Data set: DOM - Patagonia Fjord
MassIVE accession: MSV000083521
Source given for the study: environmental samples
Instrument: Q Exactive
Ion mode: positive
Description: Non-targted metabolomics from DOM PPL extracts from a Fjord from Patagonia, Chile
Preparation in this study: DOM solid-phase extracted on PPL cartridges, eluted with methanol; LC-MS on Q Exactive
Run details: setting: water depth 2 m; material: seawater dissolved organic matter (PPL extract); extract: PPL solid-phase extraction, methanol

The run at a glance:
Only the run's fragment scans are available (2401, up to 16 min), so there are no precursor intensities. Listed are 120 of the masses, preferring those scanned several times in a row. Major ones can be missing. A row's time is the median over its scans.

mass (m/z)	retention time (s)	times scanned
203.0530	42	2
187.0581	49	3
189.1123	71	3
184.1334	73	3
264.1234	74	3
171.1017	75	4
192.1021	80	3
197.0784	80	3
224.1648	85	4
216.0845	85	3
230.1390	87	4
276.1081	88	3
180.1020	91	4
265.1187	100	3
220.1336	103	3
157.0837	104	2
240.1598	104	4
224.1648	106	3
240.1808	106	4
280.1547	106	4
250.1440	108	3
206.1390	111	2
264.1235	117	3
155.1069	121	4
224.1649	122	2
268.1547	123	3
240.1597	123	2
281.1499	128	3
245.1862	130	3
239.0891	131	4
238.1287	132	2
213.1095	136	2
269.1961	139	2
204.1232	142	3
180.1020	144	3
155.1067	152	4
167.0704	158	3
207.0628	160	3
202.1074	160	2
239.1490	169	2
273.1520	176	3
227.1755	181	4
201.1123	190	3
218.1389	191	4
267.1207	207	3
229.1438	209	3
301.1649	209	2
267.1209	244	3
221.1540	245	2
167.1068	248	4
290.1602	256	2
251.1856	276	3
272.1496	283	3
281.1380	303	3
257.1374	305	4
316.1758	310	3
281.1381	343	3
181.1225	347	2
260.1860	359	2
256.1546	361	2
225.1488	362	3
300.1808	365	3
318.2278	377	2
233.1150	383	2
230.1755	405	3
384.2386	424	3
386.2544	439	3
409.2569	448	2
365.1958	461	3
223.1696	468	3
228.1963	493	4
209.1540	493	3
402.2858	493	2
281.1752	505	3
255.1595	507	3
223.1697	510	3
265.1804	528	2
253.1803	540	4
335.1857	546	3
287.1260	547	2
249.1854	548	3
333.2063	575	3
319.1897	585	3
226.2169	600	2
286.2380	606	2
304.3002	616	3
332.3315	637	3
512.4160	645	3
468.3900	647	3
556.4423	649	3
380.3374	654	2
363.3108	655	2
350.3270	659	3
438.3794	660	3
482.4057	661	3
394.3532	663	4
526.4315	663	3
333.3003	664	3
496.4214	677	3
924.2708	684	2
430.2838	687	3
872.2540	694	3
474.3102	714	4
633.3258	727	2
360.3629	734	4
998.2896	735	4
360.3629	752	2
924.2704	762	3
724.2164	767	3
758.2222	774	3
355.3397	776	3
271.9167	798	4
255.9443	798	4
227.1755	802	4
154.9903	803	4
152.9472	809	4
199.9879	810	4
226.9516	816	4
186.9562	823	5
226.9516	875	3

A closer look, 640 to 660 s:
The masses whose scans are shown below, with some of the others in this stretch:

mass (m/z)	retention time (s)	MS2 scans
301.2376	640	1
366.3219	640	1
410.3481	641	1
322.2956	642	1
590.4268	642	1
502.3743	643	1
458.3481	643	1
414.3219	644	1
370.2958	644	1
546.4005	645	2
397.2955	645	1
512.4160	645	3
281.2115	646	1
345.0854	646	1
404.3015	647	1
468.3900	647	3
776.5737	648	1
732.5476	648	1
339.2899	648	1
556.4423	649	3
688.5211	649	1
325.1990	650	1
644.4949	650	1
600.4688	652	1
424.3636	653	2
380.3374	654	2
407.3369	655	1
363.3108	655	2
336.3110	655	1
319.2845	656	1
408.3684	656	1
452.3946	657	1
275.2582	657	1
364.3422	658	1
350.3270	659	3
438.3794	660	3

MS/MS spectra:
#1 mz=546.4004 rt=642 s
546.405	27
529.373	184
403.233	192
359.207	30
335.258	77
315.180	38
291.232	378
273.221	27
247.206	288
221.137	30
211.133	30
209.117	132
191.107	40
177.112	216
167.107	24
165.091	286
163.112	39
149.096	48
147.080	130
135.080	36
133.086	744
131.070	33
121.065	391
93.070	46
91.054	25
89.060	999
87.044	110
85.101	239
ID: [M+NH4]+ of C29H52O8; a weak lead is CCCCCCCCCc1ccc(OCCOCCOCCOCCOCCOCCOCCO)cc1 or something close to it. Confidence 0.52.
Peak formulas, by exact mass:
  m/z 85.101 C6H13+
  m/z 87.044 C4H7O2+
  m/z 93.070 C7H9+
  m/z 121.065 C8H9O+
  m/z 147.080 C10H11O+
  m/z 165.091 C10H13O2+
  m/z 209.117 C12H17O3+
  m/z 247.206 C17H27O+
  m/z 291.232 C19H31O2+
  m/z 403.233 C20H35O8+
  m/z 529.373 C29H53O8+ loss of NH3
  m/z 546.405 C29H56NO8+ precursor
Chance of each structure for C29H52O8 [M+NH4]+:
  22% CCCCCCCCCc1ccc(OCCOCCOCCOCCOCCOCCOCCO)cc1
  18% CCCCCCC(C)(C)c1ccc(OCCOCCOCCOCCOCCOCCOCCO)cc1
  60% other

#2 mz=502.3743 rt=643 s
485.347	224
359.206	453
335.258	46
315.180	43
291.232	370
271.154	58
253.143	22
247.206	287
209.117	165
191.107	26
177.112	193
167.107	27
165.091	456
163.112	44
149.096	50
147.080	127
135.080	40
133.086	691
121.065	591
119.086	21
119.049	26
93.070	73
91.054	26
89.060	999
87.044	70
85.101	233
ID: Ion C27H52NO7+, likely [M+NH4]+ of C27H48O7; structure open. Confidence 1.00.
Peak formulas, by exact mass:
  m/z 85.101 C6H13+
  m/z 87.044 C4H7O2+
  m/z 93.070 C7H9+
  m/z 121.065 C8H9O+
  m/z 147.080 C10H11O+
  m/z 163.112 C11H15O+
  m/z 165.091 C10H13O2+
  m/z 209.117 C12H17O3+
  m/z 247.206 C17H27O+
  m/z 271.154 C14H23O5+
  m/z 315.180 C16H27O6+
  m/z 359.206 C18H31O7+
  m/z 485.347 C27H49O7+ loss of NH3
Chance of each structure for C27H48O7 [M+NH4]+:
  21% CCCCCCC(C)(C)c1ccc(OCCOCCOCCOCCOCCOCCO)cc1
  14% CCCCCCCCCc1ccc(OCCOCCOCCOCCOCCOCCO)cc1
  65% other

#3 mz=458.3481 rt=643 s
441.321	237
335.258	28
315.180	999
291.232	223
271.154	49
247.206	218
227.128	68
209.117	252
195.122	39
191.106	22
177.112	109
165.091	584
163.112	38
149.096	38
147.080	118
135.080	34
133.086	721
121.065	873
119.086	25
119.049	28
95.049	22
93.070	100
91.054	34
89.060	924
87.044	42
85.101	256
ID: Ion C25H48NO6+, likely [M+NH4]+ of C25H44O6; structure open. Confidence 1.00.
Peak formulas, by exact mass:
  m/z 85.101 C6H13+
  m/z 87.044 C4H7O2+
  m/z 93.070 C7H9+
  m/z 121.065 C8H9O+
  m/z 147.080 C10H11O+
  m/z 165.091 C10H13O2+
  m/z 209.117 C12H17O3+
  m/z 227.128 C12H19O4+
  m/z 247.206 C17H27O+
  m/z 271.154 C14H23O5+
  m/z 315.180 C16H27O6+
  m/z 441.321 C25H45O6+ loss of NH3
Chance of each structure for C25H44O6 [M+NH4]+:
  28% CCCCCCC(C)(C)c1ccc(OCCOCCOCCOCCOCCO)cc1
  14% CCCCCCCCCc1ccc(OCCOCCOCCOCCOCCO)cc1
  58% other

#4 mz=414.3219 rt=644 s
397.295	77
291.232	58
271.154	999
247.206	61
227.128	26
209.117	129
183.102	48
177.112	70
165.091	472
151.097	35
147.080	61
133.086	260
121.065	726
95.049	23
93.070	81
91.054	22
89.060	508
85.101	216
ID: Ion C23H44NO5+, likely [M+NH4]+ of C23H40O5; structure open. Confidence 1.00.
Peak formulas, by exact mass:
  m/z 85.101 C6H13+
  m/z 93.070 C7H9+
  m/z 121.065 C8H9O+
  m/z 147.080 C10H11O+
  m/z 165.091 C10H13O2+
  m/z 183.102 C10H15O3+
  m/z 209.117 C12H17O3+
  m/z 271.154 C14H23O5+
  m/z 397.295 C23H41O5+ loss of NH3

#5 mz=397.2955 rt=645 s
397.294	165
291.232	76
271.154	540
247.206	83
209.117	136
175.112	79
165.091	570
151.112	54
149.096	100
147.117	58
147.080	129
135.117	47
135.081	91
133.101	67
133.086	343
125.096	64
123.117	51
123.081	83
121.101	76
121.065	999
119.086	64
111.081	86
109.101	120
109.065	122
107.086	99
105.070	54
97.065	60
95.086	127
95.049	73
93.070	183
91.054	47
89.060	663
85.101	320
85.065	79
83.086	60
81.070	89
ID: Elutes with scan 4, and together they fit one molecule, C23H40O5, as [M+NH4]+ there and [M+H]+ here. So this ion is probably C23H41O5+.
Peak formulas, by exact mass:
  m/z 81.070 C6H9+
  m/z 83.086 C6H11+
  m/z 85.065 C5H9O+
  m/z 85.101 C6H13+
  m/z 91.054 C7H7+
  m/z 93.070 C7H9+
  m/z 95.049 C6H7O+
  m/z 95.086 C7H11+
  m/z 97.065 C6H9O+
  m/z 105.070 C8H9+
  m/z 107.086 C8H11+
  m/z 109.065 C7H9O+
  m/z 109.101 C8H13+
  m/z 111.081 C7H11O+
  m/z 119.086 C9H11+
  m/z 121.065 C8H9O+
  m/z 123.117 C9H15+
  m/z 125.096 C8H13O+
  m/z 135.117 C10H15+
  m/z 147.080 C10H11O+
  m/z 147.117 C11H15+
  m/z 151.112 C10H15O+
  m/z 165.091 C10H13O2+
  m/z 175.112 C12H15O+
  m/z 209.117 C12H17O3+
  m/z 247.206 C17H27O+
  m/z 271.154 C14H23O5+
  m/z 291.232 C19H31O2+
  m/z 397.294 C23H41O5+ precursor
Chance of each structure for C23H40O5 [M+H]+:
  25% CCCCCCC(C)(C)c1ccc(OCCOCCOCCOCCO)cc1
  19% nonoxynol 4, CCCCCCCCCc1ccc(OCCOCCOCCOCCO)cc1
  56% other

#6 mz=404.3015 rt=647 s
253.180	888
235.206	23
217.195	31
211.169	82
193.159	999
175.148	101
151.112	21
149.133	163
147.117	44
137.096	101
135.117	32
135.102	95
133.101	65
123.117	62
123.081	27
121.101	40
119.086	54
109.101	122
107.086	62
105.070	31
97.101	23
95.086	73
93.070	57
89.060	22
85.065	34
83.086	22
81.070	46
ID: Small ions: 149.133 C11H17+, 137.096 C9H13O+, 135.102 C6H15O3+, 123.117 C9H15+, 119.086 C9H11+, 109.101 C8H13+, 107.086 C8H11+, 95.086 C7H11+, 93.070 C7H9+. Candidate ion formulas, none certain: C21H42NO6+ 0.40.

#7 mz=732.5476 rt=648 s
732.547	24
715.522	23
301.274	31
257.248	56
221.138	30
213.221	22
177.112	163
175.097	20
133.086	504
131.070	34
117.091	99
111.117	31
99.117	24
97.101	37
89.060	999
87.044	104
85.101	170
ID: [M+NH4]+ of C36H74O13; a weak lead is CCCCCCCCCCCCOCCOCCOCCOCCOCCOCCOCCOCCOCCOCCOCCOCCO or something close to it. Confidence 0.55.
Peak formulas, by exact mass:
  m/z 85.101 C6H13+
  m/z 87.044 C4H7O2+
  m/z 89.060 C4H9O2+
  m/z 117.091 C6H13O2+
  m/z 177.112 C8H17O4+
  m/z 257.248 C16H33O2+
  m/z 732.547 C36H78NO13+ precursor

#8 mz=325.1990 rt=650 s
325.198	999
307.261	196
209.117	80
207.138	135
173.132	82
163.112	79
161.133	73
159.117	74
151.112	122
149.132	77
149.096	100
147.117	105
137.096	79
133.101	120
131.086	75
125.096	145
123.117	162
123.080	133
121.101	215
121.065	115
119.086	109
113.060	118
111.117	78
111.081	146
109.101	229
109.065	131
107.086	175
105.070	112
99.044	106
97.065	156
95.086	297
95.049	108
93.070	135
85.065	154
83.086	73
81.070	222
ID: Ion C16H30NaO5+, likely [M+Na]+ of C16H30O5; structure open. This ion alone may not settle the call. Confidence 0.88.
Peak formulas, by exact mass:
  m/z 81.070 C6H9+
  m/z 83.086 C6H11+
  m/z 85.065 C5H9O+
  m/z 93.070 C7H9+
  m/z 95.049 C6H7O+
  m/z 95.086 C7H11+
  m/z 97.065 C6H9O+
  m/z 99.044 C5H7O2+
  m/z 105.070 C8H9+
  m/z 107.086 C8H11+
  m/z 109.065 C7H9O+
  m/z 109.101 C8H13+
  m/z 111.081 C7H11O+
  m/z 111.117 C8H15+
  m/z 113.060 C6H9O2+
  m/z 119.086 C9H11+
  m/z 121.065 C8H9O+
  m/z 123.117 C9H15+
  m/z 125.096 C8H13O+
  m/z 131.086 C10H11+
  m/z 137.096 C9H13O+
  m/z 147.117 C11H15+
  m/z 149.132 C11H17+
  m/z 151.112 C10H15O+
  m/z 159.117 C12H15+
  m/z 161.133 C12H17+
  m/z 163.112 C11H15O+
  m/z 173.132 C13H17+
  m/z 207.138 C13H19O2+
  m/z 325.198 C16H30NaO5+ precursor

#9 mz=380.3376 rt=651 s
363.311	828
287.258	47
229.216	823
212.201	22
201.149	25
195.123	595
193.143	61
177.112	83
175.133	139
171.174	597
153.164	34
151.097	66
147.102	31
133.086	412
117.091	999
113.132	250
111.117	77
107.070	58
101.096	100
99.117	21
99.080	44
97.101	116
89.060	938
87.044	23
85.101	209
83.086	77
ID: Likely 3,6,9,12-Tetraoxatetracosan-1-ol, CCCCCCCCCCCCOCCOCCOCCOCCO or a close isomer (C20H42O5, [M+NH4]+). Confidence 0.78. Class: Organooxygen compounds.
Peak formulas, by exact mass:
  m/z 83.086 C6H11+
  m/z 85.101 C6H13+
  m/z 97.101 C7H13+
  m/z 99.080 C6H11O+
  m/z 101.096 C6H13O+
  m/z 107.070 C4H11O3+
  m/z 111.117 C8H15+
  m/z 113.132 C8H17+
  m/z 117.091 C6H13O2+
  m/z 151.097 C6H15O4+
  m/z 171.174 C11H23O+
  m/z 175.133 C9H19O3+
  m/z 193.143 C9H21O4+
  m/z 195.123 C8H19O5+
  m/z 287.258 C17H35O3+
  m/z 363.311 C20H43O5+ loss of NH3
Chance of each structure for C20H42O5 [M+NH4]+:
  42% 3,6,9,12-Tetraoxatetracosan-1-ol, CCCCCCCCCCCCOCCOCCOCCOCCO
  5% CCCCCCCCOCC(C)OCC(C)OCC(C)OCC(C)O
  53% other

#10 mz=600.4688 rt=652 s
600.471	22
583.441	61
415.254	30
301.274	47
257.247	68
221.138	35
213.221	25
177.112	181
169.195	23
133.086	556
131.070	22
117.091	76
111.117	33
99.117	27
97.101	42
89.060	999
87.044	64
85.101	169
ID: [M+NH4]+ of C30H62O10; a weak lead is CCCCCCCCCCOCC(C)OCC(C)OCCOCCOCCOCCOCCOCCOCCO or something close to it. Confidence 0.50.
Peak formulas, by exact mass:
  m/z 85.101 C6H13+
  m/z 87.044 C4H7O2+
  m/z 89.060 C4H9O2+
  m/z 97.101 C7H13+
  m/z 117.091 C6H13O2+
  m/z 177.112 C8H17O4+
  m/z 257.247 C16H33O2+
  m/z 301.274 C18H37O3+
  m/z 583.441 C30H63O10+ loss of NH3
  m/z 600.471 C30H66NO10+ precursor

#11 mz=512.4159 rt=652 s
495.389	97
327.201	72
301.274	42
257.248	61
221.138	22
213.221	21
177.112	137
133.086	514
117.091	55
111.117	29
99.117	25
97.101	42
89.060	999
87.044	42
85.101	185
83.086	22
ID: Likely Dodecylheptaglycol, CCCCCCCCCCCCOCCOCCOCCOCCOCCOCCOCCO or a close isomer (C26H54O8, [M+NH4]+). Confidence 0.70.
Peak formulas, by exact mass:
  m/z 85.101 C6H13+
  m/z 87.044 C4H7O2+
  m/z 89.060 C4H9O2+
  m/z 97.101 C7H13+
  m/z 117.091 C6H13O2+
  m/z 177.112 C8H17O4+
  m/z 257.248 C16H33O2+
  m/z 327.201 C14H31O8+
  m/z 495.389 C26H55O8+ loss of NH3

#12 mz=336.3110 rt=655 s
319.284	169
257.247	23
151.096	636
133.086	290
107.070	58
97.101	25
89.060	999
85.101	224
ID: Likely Triethylene Glycol Monododecyl Ether, CCCCCCCCCCCCOCCOCCOCCO or a close isomer (C18H38O4, [M+NH4]+). Confidence 0.72.
Peak formulas, by exact mass:
  m/z 85.101 C6H13+
  m/z 107.070 C4H11O3+
  m/z 151.096 C6H15O4+
  m/z 319.284 C18H39O4+ loss of NH3

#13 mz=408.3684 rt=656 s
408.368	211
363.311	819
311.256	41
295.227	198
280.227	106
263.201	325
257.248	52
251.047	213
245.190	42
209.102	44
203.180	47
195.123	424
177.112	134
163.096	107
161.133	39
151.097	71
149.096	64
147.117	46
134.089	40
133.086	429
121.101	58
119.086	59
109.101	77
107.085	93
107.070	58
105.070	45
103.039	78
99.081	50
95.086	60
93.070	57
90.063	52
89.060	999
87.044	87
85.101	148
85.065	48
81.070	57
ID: [M+NH4]+ of C22H46O5; a weak lead is 2-[2-[2-(2-tetradecoxyethoxy)ethoxy]ethoxy]ethanol, CCCCCCCCCCCCCCOCCOCCOCCOCCO or something close to it. Confidence 0.63.
Peak formulas, by exact mass:
  m/z 81.070 C6H9+
  m/z 85.065 C5H9O+
  m/z 85.101 C6H13+
  m/z 87.044 C4H7O2+
  m/z 93.070 C7H9+
  m/z 95.086 C7H11+
  m/z 99.081 C6H11O+
  m/z 103.039 C4H7O3+
  m/z 105.070 C8H9+
  m/z 107.070 C4H11O3+
  m/z 107.085 C8H11+
  m/z 109.101 C8H13+
  m/z 119.086 C9H11+
  m/z 147.117 C11H15+
  m/z 151.097 C6H15O4+
  m/z 163.096 C7H15O4+
  m/z 195.123 C8H19O5+
  m/z 203.180 C15H23+
  m/z 363.311 C20H43O5+ loss of C2H7N
  m/z 408.368 C22H50NO5+ precursor

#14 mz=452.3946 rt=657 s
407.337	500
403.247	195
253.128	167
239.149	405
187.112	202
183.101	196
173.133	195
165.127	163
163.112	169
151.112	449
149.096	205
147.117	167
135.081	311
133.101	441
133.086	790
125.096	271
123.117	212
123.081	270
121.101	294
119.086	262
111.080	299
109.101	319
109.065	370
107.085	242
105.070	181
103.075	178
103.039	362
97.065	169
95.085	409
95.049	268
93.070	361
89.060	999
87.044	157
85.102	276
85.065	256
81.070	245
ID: [M+NH4]+ of C24H50O6; a weak lead is CCCCCCCCCCCCCCOCCOCCOCCOCCOCCO or something close to it. A better scan would help confirm this. Confidence 0.60.
Peak formulas, by exact mass:
  m/z 81.070 C6H9+
  m/z 85.065 C5H9O+
  m/z 85.102 C6H13+
  m/z 87.044 C4H7O2+
  m/z 93.070 C7H9+
  m/z 95.049 C6H7O+
  m/z 95.085 C7H11+
  m/z 97.065 C6H9O+
  m/z 103.039 C4H7O3+
  m/z 103.075 C5H11O2+
  m/z 105.070 C8H9+
  m/z 107.085 C8H11+
  m/z 109.065 C7H9O+
  m/z 109.101 C8H13+
  m/z 111.080 C7H11O+
  m/z 119.086 C9H11+
  m/z 123.117 C9H15+
  m/z 125.096 C8H13O+
  m/z 147.117 C11H15+
  m/z 151.112 C10H15O+
  m/z 163.112 C11H15O+
  m/z 165.127 C11H17O+
  m/z 173.133 C13H17+
  m/z 183.101 C10H15O3+
  m/z 239.149 C10H23O6+
  m/z 407.337 C22H47O6+ loss of C2H7N

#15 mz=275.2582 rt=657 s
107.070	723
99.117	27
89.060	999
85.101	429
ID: Likely 2-(2-dodecoxyethoxy)ethanol, CCCCCCCCCCCCOCCOCCO or a close isomer (C16H34O3, [M+H]+). Confidence 0.76. Class: Organooxygen compounds.
Peak formulas, by exact mass:
  m/z 85.101 C6H13+
  m/z 107.070 C4H11O3+

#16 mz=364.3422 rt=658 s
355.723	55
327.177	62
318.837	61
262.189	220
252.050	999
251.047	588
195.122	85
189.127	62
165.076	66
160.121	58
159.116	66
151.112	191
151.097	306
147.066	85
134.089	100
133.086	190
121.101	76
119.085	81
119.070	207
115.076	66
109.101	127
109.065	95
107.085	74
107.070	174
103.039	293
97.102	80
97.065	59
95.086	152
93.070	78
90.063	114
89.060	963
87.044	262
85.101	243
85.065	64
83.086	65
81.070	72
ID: Ion C20H46NO4+, likely [M+NH4]+ of C20H42O4; structure open. Confidence 0.86. Class: Organooxygen compounds. A better scan would help confirm this.
Peak formulas, by exact mass:
  m/z 81.070 C6H9+
  m/z 83.086 C6H11+
  m/z 85.065 C5H9O+
  m/z 85.101 C6H13+
  m/z 87.044 C4H7O2+
  m/z 93.070 C7H9+
  m/z 95.086 C7H11+
  m/z 97.065 C6H9O+
  m/z 97.102 C7H13+
  m/z 103.039 C4H7O3+
  m/z 107.070 C4H11O3+
  m/z 107.085 C8H11+
  m/z 109.065 C7H9O+
  m/z 109.101 C8H13+
  m/z 115.076 C6H11O2+
  m/z 119.070 C5H11O3+
  m/z 119.085 C9H11+
  m/z 151.097 C6H15O4+
  m/z 151.112 C10H15O+
Chance of each structure for C20H42O4 [M+NH4]+:
  42% 2-[2-(2-tetradecoxyethoxy)ethoxy]ethanol, CCCCCCCCCCCCCCOCCOCCOCCO
  58% other

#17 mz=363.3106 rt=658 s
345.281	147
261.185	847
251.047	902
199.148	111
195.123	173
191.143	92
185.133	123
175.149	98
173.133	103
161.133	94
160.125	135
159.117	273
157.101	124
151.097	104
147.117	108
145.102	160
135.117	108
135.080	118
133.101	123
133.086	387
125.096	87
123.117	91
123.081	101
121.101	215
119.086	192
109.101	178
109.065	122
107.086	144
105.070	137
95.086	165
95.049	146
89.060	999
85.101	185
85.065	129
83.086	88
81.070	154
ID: Elutes with scan 9, and together they fit one molecule, C20H42O5, as [M+NH4]+ there and [M+H]+ here. [M+H]+ of C20H42O5; a weak lead is 3,6,9,12-Tetraoxatetracosan-1-ol, CCCCCCCCCCCCOCCOCCOCCOCCO or something close to it. Confidence 0.68.
Peak formulas, by exact mass:
  m/z 81.070 C6H9+
  m/z 83.086 C6H11+
  m/z 85.065 C5H9O+
  m/z 85.101 C6H13+
  m/z 95.049 C6H7O+
  m/z 95.086 C7H11+
  m/z 105.070 C8H9+
  m/z 107.086 C8H11+
  m/z 109.065 C7H9O+
  m/z 109.101 C8H13+
  m/z 119.086 C9H11+
  m/z 123.117 C9H15+
  m/z 125.096 C8H13O+
  m/z 135.117 C10H15+
  m/z 145.102 C11H13+
  m/z 147.117 C11H15+
  m/z 151.097 C6H15O4+
  m/z 159.117 C12H15+
  m/z 160.125 C12H16+•
  m/z 161.133 C12H17+
  m/z 173.133 C13H17+
  m/z 175.149 C13H19+
  m/z 191.143 C13H19O+
  m/z 195.123 C8H19O5+
Chance of each structure for C20H42O5 [M+H]+:
  27% 3,6,9,12-Tetraoxatetracosan-1-ol, CCCCCCCCCCCCOCCOCCOCCOCCO
  73% other

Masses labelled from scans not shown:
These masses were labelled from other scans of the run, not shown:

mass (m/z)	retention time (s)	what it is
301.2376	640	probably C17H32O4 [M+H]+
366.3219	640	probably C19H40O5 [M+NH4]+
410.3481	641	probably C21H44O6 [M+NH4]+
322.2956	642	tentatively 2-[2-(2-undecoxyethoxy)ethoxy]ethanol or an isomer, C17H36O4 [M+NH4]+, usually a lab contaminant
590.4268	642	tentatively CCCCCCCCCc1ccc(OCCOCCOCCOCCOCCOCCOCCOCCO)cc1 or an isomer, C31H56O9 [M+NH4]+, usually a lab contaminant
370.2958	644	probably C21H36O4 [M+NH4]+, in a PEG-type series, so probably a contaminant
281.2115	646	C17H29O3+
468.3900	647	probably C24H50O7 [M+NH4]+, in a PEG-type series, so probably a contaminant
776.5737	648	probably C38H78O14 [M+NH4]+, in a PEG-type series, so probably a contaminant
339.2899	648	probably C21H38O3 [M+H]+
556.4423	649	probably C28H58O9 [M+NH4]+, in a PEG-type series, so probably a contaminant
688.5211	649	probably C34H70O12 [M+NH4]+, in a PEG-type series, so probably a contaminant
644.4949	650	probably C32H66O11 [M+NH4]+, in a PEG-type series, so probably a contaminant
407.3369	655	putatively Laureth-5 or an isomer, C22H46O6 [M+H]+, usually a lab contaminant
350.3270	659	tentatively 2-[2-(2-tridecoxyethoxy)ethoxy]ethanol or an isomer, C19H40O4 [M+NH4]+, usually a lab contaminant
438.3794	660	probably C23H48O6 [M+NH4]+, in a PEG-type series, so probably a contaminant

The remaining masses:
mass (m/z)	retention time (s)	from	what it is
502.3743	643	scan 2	probably C27H48O7 [M+NH4]+, in a PEG-type series, so probably a contaminant
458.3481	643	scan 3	probably C25H44O6 [M+NH4]+, in a PEG-type series, so probably a contaminant
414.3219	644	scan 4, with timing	probably [M+NH4]+ of the molecule that gives 397.2955 (C23H40O5)
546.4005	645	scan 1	tentatively CCCCCCCCCc1ccc(OCCOCCOCCOCCOCCOCCOCCO)cc1 or an isomer, C29H52O8 [M+NH4]+, usually a lab contaminant
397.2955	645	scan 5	probably C23H40O5 [M+H]+
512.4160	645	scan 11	likely Dodecylheptaglycol or an isomer, C26H54O8 [M+NH4]+, usually a lab contaminant
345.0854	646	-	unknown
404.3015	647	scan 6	unknown
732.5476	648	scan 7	tentatively CCCCCCCCCCCCOCCOCCOCCOCCOCCOCCOCCOCCOCCOCCOCCOCCO or an isomer, C36H74O13 [M+NH4]+, usually a lab contaminant
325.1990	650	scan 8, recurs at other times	probably C16H30O5 [M+Na]+ (perhaps background, or a peak's tail)
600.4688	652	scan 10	tentatively CCCCCCCCCCOCC(C)OCC(C)OCCOCCOCCOCCOCCOCCOCCO or an isomer, C30H62O10 [M+NH4]+, usually a lab contaminant
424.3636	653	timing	probably [M+NH4]+ of the molecule that gives 407.3369 (putatively Laureth-5 or an isomer), usually a lab contaminant
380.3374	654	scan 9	likely 3,6,9,12-Tetraoxatetracosan-1-ol or an isomer, C20H42O5 [M+NH4]+, usually a lab contaminant
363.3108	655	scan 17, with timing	probably [M+H]+ of the molecule that gives 380.3374 (likely 3,6,9,12-Tetraoxatetracosan-1-ol or an isomer), usually a lab contaminant
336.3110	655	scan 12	likely Triethylene Glycol Monododecyl Ether or an isomer, C18H38O4 [M+NH4]+, usually a lab contaminant
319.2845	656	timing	probably [M+H]+ of the molecule that gives 336.3110 (likely Triethylene Glycol Monododecyl Ether or an isomer), usually a lab contaminant
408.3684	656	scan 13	tentatively 2-[2-[2-(2-tetradecoxyethoxy)ethoxy]ethoxy]ethanol or an isomer, C22H46O5 [M+NH4]+, usually a lab contaminant
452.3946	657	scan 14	tentatively CCCCCCCCCCCCCCOCCOCCOCCOCCOCCO or an isomer, C24H50O6 [M+NH4]+, usually a lab contaminant
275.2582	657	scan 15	likely 2-(2-dodecoxyethoxy)ethanol or an isomer, C16H34O3 [M+H]+, usually a lab contaminant
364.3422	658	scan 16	probably C20H42O4 [M+NH4]+, in a PEG-type series, so probably a contaminant

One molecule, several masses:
- At 645 s, 2 masses probably come from one molecule, C23H40O5: 397.2955 [M+H]+ and 414.3219 [M+NH4]+.
- At 654 s, 2 masses probably come from one molecule, likely 3,6,9,12-Tetraoxatetracosan-1-ol or an isomer (C20H42O5), usually a lab contaminant: 380.3374 [M+NH4]+ and 363.3108 [M+H]+.
- At 655 s, 2 masses probably come from one molecule, putatively Laureth-5 or an isomer (C22H46O6), usually a lab contaminant: 407.3369 [M+H]+ and 424.3636 [M+NH4]+.
- At 655 s, 2 masses probably come from one molecule, likely Triethylene Glycol Monododecyl Ether or an isomer (C18H38O4), usually a lab contaminant: 336.3110 [M+NH4]+ and 319.2845 [M+H]+.